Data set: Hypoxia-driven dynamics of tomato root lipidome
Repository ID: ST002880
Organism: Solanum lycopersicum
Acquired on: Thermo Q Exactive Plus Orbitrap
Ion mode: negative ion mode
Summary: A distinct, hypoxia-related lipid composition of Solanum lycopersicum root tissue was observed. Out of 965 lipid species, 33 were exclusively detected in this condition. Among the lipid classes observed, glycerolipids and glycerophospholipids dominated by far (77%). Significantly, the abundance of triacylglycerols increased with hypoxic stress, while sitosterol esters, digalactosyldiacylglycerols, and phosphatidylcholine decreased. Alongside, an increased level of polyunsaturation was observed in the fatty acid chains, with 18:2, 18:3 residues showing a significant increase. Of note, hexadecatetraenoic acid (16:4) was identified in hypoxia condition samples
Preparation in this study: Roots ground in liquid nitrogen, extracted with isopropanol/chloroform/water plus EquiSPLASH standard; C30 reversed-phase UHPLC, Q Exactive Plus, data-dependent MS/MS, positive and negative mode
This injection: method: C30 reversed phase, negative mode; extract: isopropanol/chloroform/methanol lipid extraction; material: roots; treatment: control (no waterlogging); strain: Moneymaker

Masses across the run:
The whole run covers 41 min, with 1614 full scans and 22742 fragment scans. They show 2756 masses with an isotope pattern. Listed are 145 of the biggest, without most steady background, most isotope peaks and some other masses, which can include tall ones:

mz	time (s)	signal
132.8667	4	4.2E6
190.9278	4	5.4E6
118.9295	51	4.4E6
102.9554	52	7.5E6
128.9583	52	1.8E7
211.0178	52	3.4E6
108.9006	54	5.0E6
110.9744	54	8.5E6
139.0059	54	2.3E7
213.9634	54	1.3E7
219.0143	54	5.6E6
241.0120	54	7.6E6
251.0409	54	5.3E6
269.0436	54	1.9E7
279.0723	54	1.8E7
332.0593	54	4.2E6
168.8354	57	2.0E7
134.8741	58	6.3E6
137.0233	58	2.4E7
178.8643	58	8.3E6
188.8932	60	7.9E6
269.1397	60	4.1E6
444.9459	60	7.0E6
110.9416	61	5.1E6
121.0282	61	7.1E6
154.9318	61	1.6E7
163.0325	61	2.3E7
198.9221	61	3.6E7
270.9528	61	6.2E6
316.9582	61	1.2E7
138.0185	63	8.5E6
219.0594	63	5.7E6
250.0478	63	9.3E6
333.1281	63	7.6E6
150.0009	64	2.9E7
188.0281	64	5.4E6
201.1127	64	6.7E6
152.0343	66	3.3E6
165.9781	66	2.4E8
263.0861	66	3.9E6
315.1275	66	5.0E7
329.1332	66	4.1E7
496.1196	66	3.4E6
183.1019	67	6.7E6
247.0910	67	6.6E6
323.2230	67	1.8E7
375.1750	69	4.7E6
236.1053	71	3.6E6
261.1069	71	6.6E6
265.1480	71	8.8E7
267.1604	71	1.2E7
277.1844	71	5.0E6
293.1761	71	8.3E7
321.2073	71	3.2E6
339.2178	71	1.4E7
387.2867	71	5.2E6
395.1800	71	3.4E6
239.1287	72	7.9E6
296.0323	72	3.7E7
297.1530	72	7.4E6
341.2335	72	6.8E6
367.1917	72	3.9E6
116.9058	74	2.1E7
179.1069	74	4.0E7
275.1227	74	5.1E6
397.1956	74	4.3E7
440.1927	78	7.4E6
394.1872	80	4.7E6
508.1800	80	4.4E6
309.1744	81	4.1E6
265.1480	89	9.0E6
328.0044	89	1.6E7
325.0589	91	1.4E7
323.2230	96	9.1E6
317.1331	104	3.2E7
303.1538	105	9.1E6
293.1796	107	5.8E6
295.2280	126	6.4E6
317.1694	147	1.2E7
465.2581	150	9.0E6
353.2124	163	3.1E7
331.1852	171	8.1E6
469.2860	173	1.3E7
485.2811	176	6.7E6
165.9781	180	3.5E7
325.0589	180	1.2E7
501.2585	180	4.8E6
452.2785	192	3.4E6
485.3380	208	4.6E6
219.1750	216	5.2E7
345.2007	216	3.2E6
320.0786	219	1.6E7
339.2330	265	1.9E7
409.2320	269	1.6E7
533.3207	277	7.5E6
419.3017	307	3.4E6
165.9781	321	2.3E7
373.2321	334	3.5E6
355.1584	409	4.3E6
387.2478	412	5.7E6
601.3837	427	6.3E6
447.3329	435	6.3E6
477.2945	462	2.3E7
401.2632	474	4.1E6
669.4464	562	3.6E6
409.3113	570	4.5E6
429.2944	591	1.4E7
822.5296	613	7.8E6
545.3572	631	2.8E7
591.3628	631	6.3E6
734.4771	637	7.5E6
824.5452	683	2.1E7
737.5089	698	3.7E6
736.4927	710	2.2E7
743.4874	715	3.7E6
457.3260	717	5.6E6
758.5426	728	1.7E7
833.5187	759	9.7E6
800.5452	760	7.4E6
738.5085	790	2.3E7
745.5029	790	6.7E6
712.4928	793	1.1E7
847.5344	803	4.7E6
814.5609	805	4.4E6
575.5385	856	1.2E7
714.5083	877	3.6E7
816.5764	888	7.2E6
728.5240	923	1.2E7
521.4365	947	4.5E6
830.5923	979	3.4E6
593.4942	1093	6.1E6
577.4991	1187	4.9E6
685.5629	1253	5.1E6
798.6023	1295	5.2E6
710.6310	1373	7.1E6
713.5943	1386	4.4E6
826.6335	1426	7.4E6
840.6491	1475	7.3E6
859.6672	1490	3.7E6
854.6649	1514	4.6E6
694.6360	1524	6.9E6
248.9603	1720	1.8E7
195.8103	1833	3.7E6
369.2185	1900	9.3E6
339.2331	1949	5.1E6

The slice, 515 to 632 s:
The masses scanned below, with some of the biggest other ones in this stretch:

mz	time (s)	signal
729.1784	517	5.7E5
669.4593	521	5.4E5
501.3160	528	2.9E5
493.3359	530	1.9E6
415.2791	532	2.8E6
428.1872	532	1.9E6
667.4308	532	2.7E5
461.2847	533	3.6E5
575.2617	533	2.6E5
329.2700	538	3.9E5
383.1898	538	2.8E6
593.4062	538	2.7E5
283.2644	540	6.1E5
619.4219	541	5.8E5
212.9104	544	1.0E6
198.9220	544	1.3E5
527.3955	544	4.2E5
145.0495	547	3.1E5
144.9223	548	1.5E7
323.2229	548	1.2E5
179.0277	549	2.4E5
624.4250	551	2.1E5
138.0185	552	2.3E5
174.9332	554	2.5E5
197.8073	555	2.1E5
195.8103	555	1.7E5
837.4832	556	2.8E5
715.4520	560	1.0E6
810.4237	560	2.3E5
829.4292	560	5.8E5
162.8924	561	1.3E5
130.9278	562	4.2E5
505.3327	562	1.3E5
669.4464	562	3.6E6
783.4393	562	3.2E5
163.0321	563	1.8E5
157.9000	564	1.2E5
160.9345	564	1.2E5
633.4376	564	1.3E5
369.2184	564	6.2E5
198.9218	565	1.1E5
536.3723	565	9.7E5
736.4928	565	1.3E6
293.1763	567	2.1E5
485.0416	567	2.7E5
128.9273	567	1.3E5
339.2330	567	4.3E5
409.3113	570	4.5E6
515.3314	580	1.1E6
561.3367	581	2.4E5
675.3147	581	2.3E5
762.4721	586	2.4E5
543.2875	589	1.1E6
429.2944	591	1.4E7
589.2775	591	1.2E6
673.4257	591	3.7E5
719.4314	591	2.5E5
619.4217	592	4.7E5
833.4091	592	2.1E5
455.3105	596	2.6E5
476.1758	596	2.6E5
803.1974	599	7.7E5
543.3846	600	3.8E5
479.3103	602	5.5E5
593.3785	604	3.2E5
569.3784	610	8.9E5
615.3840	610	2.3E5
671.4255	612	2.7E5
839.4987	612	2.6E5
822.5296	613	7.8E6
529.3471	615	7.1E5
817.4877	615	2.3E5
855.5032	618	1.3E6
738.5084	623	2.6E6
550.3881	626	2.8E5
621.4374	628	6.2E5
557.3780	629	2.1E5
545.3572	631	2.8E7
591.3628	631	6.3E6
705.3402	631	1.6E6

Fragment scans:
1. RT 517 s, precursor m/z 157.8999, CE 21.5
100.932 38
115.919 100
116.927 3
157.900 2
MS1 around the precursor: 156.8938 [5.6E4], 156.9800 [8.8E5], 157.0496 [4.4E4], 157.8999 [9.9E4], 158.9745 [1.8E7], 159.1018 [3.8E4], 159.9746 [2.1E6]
Reads as inorganic or metal-containing ion. Confidence 0.80.

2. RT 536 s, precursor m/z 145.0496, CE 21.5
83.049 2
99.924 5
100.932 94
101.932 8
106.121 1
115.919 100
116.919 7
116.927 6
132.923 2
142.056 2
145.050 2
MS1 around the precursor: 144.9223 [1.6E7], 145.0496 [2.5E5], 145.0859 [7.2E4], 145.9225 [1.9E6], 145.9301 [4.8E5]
Reads as inorganic or metal-containing ion. Confidence 0.80. The spectrum may be mixed.

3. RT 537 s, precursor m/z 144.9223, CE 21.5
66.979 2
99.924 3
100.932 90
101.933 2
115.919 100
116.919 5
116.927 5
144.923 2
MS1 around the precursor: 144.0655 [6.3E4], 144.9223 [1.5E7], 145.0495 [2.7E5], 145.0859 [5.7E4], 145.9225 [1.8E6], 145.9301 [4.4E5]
Reads as inorganic or metal-containing ion. Confidence 0.80.

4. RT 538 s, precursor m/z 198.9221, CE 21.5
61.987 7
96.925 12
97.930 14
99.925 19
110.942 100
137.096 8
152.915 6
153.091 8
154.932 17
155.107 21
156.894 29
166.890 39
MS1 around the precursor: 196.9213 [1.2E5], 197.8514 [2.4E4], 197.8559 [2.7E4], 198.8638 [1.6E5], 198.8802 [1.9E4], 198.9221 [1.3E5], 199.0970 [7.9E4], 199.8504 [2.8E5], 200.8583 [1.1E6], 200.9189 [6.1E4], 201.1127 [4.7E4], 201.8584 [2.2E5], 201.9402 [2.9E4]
Reads as inorganic or metal-containing ion. Confidence 0.80. The spectrum may be mixed.

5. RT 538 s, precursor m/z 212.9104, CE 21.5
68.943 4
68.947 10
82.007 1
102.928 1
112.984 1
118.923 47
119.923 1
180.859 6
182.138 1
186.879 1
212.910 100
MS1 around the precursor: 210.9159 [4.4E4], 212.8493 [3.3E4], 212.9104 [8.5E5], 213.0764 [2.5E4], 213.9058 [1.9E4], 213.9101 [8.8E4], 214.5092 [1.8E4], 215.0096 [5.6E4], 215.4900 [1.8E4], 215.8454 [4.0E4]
Reads as inorganic or metal-containing ion. Confidence 0.80.

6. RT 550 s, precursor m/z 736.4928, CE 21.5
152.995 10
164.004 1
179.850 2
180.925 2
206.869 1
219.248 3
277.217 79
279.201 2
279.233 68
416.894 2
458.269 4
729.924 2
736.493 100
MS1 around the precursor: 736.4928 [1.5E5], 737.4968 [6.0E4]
Likely formula C41H72NO8P ([M-H]-, ion C41H71NO8P-). Confidence 0.99. Class: Glycerophospholipids.
Peak formulas, by exact mass: 277.217 C18H29O2-; 279.233 C18H31O2-; 736.493 precursor

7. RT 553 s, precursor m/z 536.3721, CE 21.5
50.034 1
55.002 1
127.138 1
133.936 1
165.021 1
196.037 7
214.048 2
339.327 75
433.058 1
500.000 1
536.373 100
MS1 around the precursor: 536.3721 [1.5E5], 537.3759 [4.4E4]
Fragments are those of a lysophosphatidylethanolamine. Mass fits LPE 22:0, C27H56NO7P, as [M-H]-.
Peak formulas, by exact mass: 196.037 C5H11NO5P-; 339.327 C22H43O2-; 536.373 precursor

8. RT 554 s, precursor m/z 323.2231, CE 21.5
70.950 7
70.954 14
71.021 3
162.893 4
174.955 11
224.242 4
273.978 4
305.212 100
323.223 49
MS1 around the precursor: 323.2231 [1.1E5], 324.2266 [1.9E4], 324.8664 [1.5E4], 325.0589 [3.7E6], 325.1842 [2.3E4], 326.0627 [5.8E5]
Composition C19H31O4-; not identified further. Confidence 0.95.
Peak formulas, by exact mass: 305.212 C19H29O3- (loss of H2O); 323.223 precursor

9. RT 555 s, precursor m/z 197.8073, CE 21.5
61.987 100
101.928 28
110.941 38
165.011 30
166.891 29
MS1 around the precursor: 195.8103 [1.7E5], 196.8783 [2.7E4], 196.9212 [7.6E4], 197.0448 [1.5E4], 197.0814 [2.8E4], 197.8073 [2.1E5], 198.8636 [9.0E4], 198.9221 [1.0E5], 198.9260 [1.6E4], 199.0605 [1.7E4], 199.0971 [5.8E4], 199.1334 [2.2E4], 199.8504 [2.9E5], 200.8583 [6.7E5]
Reads as inorganic or metal-containing ion. Confidence 0.65.

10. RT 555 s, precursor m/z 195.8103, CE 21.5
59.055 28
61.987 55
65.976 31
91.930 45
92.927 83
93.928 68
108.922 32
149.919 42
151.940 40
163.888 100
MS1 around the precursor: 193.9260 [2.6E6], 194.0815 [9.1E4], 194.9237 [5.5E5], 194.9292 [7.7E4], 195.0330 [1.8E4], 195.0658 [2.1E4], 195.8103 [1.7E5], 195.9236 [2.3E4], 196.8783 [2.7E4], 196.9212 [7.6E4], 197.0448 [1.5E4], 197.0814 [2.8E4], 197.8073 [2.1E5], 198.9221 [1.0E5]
Reads as inorganic or metal-containing ion. Confidence 0.80.

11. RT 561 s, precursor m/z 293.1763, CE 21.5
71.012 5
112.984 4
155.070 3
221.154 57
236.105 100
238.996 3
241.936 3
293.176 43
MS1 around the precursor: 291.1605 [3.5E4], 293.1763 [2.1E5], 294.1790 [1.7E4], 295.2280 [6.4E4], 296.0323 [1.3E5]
Likely formula C17H26O4 ([M-H]-, ion C17H25O4-). Confidence 0.98.
Structure candidates for C17H26O4 [M-H]-, most likely first: CC(C)(C)C1=CC(O)(CCC(=O)O)C=C(C(C)(C)C)C1=O: 0.37; CCOC(=O)C1=CC(O)(C(C)(C)C)C(=O)C(C(C)(C)C)=C1: 0.04; (3,5-ditert-butyl-4-hydroxyphenyl) 3-hydroxypropanoate, CC(C)(C)c1cc(OC(=O)CCO)cc(C(C)(C)C)c1O: 0.04; none of these: 0.55
Peak formulas, by exact mass: 221.154 C14H21O2- (loss of C3H4O2); 236.105 C13H16O4-•; 293.176 precursor

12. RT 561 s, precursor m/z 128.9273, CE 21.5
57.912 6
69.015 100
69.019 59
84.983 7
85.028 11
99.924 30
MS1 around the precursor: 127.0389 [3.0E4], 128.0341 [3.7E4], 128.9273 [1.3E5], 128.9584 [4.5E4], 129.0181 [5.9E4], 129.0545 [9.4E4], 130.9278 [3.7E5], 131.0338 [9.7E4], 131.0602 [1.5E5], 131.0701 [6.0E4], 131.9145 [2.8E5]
Reads as inorganic or metal-containing ion. This scan alone may not settle the call. Confidence 0.78. The spectrum may be mixed.

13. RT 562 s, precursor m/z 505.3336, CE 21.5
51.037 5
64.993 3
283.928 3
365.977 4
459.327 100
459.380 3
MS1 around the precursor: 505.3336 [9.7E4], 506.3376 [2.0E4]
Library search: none. Formula candidates: C33H45O4-, score 0.23. Precursor loses CH2O2 to 459.327.

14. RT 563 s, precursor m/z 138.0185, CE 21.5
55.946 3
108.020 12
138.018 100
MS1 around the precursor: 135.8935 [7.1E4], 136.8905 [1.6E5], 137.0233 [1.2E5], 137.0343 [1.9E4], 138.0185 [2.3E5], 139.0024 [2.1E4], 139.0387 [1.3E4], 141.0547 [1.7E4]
Reads as inorganic or metal-containing ion. This scan alone may not settle the call. Confidence 0.78.

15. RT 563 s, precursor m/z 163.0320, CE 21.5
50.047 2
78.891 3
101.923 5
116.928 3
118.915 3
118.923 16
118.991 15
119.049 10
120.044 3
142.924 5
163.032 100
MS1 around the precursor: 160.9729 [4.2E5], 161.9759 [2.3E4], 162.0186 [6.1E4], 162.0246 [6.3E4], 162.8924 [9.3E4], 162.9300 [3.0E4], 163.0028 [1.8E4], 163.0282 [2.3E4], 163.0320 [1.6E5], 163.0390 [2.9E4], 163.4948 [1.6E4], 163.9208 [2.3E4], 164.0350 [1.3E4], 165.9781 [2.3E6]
Reads as inorganic or metal-containing ion. Confidence 0.80. The spectrum may be mixed.

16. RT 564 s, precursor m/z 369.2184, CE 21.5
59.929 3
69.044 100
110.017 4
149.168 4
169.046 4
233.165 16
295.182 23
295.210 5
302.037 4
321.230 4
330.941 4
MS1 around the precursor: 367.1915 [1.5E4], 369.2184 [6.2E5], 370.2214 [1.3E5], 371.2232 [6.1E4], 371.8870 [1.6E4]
Tentative composition C22H29N2O3-. This scan alone may not settle the call.

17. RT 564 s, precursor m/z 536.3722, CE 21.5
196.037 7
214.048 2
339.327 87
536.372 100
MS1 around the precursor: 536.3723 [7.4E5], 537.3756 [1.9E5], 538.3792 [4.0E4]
A weak lead: LPE 22:0, C27H56NO7P, [M-H]-. Confidence 0.67.
Peak formulas, by exact mass: 196.037 C5H11NO5P-; 339.327 C22H43O2-; 536.372 precursor

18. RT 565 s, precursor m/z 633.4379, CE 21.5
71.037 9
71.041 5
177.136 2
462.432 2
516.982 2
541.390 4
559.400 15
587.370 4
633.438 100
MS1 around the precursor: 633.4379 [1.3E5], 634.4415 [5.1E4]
Tentative composition C37H61O8-. This scan alone may not settle the call.

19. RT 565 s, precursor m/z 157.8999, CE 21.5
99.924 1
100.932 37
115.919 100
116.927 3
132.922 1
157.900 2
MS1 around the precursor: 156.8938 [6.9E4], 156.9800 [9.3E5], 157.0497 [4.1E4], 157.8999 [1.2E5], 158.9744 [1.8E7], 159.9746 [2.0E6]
Reads as inorganic or metal-containing ion. Confidence 0.80.

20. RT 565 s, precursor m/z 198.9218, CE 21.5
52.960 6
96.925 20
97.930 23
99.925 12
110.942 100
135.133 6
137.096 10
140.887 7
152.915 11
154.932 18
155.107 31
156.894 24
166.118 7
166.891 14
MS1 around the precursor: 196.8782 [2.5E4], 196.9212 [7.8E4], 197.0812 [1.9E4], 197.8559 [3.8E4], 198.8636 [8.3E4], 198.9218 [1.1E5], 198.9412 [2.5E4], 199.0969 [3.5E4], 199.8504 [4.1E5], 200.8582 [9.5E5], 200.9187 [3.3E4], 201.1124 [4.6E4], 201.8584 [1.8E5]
Reads as inorganic or metal-containing ion. Confidence 0.80. The spectrum may be mixed.

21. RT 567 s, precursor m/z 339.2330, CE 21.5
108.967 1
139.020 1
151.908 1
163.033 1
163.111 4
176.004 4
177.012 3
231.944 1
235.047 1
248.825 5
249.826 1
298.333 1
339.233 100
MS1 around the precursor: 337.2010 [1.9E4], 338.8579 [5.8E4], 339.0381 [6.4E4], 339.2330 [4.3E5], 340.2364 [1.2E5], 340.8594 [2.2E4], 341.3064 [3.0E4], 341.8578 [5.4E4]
Composition C23H31O2-; not identified further.

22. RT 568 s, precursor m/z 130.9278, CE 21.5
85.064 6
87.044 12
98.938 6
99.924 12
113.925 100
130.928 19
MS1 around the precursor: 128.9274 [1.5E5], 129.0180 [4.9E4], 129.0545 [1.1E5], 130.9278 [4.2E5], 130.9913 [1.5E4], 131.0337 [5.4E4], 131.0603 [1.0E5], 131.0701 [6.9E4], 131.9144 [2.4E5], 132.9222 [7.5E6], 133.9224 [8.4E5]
Reads as inorganic or metal-containing ion. Confidence 0.80.

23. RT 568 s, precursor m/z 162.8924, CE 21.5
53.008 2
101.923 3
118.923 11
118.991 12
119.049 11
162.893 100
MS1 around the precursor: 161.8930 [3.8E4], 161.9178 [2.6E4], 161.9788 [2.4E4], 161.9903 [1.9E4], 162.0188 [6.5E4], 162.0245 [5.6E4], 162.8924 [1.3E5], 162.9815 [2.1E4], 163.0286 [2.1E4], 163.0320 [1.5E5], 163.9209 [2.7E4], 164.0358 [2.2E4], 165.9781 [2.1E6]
Reads as inorganic or metal-containing ion. This scan alone may not settle the call. Confidence 0.78. The spectrum may be mixed.

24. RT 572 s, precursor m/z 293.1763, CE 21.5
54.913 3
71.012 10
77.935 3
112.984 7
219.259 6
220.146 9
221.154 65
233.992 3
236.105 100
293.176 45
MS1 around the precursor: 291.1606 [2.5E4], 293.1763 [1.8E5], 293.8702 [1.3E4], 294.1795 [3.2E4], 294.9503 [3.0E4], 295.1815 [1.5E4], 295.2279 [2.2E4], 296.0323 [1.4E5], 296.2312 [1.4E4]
Likely formula C17H26O4 ([M-H]-, ion C17H25O4-). Confidence 0.98.
Structure candidates for C17H26O4 [M-H]-, most likely first: CC(C)(C)C1=CC(O)(CCC(=O)O)C=C(C(C)(C)C)C1=O: 0.37; CCOC(=O)C1=CC(O)(C(C)(C)C)C(=O)C(C(C)(C)C)=C1: 0.04; (3,5-ditert-butyl-4-hydroxyphenyl) 3-hydroxypropanoate, CC(C)(C)c1cc(OC(=O)CCO)cc(C(C)(C)C)c1O: 0.04; none of these: 0.55
Peak formulas, by exact mass: 221.154 C14H21O2- (loss of C3H4O2); 236.105 C13H16O4-•; 293.176 precursor

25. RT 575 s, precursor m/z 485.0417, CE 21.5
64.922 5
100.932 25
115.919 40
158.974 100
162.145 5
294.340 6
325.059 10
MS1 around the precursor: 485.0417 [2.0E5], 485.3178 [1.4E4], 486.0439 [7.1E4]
Reads as inorganic or metal-containing ion. Confidence 0.80.

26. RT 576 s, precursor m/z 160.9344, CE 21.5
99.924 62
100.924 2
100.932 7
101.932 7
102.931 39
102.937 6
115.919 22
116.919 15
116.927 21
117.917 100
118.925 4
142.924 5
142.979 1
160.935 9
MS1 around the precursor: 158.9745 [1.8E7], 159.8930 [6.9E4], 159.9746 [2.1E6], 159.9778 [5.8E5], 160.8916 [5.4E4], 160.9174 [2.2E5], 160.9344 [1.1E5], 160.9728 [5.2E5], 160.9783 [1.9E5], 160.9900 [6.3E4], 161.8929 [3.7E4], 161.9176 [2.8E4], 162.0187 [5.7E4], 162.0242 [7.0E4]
Reads as inorganic or metal-containing ion. Confidence 0.80. The spectrum may be mixed.

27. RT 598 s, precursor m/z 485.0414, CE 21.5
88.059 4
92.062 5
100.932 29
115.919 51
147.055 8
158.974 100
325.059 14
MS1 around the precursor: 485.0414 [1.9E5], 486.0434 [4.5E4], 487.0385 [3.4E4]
Reads as inorganic or metal-containing ion. Confidence 0.80.

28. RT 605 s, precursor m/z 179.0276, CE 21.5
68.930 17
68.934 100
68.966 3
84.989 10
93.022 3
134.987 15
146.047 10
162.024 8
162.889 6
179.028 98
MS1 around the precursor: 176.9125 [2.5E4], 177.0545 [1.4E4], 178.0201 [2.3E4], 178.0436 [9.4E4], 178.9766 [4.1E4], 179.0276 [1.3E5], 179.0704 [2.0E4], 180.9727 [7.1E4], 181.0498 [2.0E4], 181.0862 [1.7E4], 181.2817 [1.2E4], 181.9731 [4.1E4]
Reads as inorganic or metal-containing ion. Confidence 0.65.

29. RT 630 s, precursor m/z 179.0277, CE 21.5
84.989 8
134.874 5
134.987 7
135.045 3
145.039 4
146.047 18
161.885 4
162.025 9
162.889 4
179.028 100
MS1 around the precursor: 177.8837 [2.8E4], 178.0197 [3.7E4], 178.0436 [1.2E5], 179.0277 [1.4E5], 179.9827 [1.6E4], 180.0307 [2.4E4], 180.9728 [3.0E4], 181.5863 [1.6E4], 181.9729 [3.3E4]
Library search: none. No formula scored well. Precursor loses H2S to 145.039.

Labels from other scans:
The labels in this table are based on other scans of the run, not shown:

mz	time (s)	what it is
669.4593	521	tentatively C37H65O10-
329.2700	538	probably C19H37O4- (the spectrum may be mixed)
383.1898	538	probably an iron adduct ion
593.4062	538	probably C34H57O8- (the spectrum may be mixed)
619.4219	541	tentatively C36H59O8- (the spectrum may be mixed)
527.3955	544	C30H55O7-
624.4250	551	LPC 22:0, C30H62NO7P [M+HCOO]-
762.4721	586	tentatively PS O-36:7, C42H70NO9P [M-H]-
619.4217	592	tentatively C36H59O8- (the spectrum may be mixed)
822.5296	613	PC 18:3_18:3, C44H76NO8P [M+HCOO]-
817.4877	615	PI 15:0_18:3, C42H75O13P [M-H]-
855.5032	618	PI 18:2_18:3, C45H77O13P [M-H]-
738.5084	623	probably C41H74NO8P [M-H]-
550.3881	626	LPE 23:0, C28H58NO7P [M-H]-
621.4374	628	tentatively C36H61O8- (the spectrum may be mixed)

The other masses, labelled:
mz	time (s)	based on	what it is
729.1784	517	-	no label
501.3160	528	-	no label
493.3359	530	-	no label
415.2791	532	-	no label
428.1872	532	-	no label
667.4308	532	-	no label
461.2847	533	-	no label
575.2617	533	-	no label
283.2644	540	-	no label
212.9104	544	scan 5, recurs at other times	probably an inorganic or metal-containing ion (perhaps background, or a peak's tail)
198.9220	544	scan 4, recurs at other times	probably an inorganic or metal-containing ion (perhaps background, or a peak's tail)
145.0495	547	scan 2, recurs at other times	probably an inorganic or metal-containing ion (perhaps background, or a peak's tail)
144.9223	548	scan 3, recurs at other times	probably an inorganic or metal-containing ion (perhaps background, or a peak's tail)
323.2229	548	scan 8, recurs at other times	C19H31O4- (perhaps background, or a peak's tail)
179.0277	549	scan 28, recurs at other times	probably an inorganic or metal-containing ion (perhaps background, or a peak's tail)
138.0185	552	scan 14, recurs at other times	probably an inorganic or metal-containing ion (perhaps background, or a peak's tail)
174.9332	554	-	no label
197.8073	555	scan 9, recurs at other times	probably an inorganic or metal-containing ion (perhaps background, or a peak's tail)
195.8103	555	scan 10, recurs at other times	probably an inorganic or metal-containing ion (perhaps background, or a peak's tail)
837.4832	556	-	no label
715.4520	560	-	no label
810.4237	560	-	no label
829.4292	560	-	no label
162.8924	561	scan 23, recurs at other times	probably an inorganic or metal-containing ion (perhaps background, or a peak's tail)
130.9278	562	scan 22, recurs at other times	probably an inorganic or metal-containing ion (perhaps background, or a peak's tail)
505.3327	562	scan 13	no label
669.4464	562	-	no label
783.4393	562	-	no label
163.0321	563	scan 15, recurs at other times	probably an inorganic or metal-containing ion (perhaps background, or a peak's tail)
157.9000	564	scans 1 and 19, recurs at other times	probably an inorganic or metal-containing ion (perhaps background, or a peak's tail)
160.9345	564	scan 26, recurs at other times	probably an inorganic or metal-containing ion (perhaps background, or a peak's tail)
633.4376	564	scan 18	tentatively C37H61O8-
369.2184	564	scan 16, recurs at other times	tentatively C22H29N2O3- (perhaps background, or a peak's tail)
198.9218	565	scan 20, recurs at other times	probably an inorganic or metal-containing ion (perhaps background, or a peak's tail)
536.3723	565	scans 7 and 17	LPE 22:0, C27H56NO7P [M-H]-
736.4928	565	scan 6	probably C41H72NO8P [M-H]-
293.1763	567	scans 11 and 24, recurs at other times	probably C17H26O4 [M-H]- (perhaps background, or a peak's tail)
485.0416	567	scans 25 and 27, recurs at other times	probably an inorganic or metal-containing ion (perhaps background, or a peak's tail)
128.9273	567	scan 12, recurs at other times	probably an inorganic or metal-containing ion (perhaps background, or a peak's tail)
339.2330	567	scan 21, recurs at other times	probably C23H31O2- (perhaps background, or a peak's tail)
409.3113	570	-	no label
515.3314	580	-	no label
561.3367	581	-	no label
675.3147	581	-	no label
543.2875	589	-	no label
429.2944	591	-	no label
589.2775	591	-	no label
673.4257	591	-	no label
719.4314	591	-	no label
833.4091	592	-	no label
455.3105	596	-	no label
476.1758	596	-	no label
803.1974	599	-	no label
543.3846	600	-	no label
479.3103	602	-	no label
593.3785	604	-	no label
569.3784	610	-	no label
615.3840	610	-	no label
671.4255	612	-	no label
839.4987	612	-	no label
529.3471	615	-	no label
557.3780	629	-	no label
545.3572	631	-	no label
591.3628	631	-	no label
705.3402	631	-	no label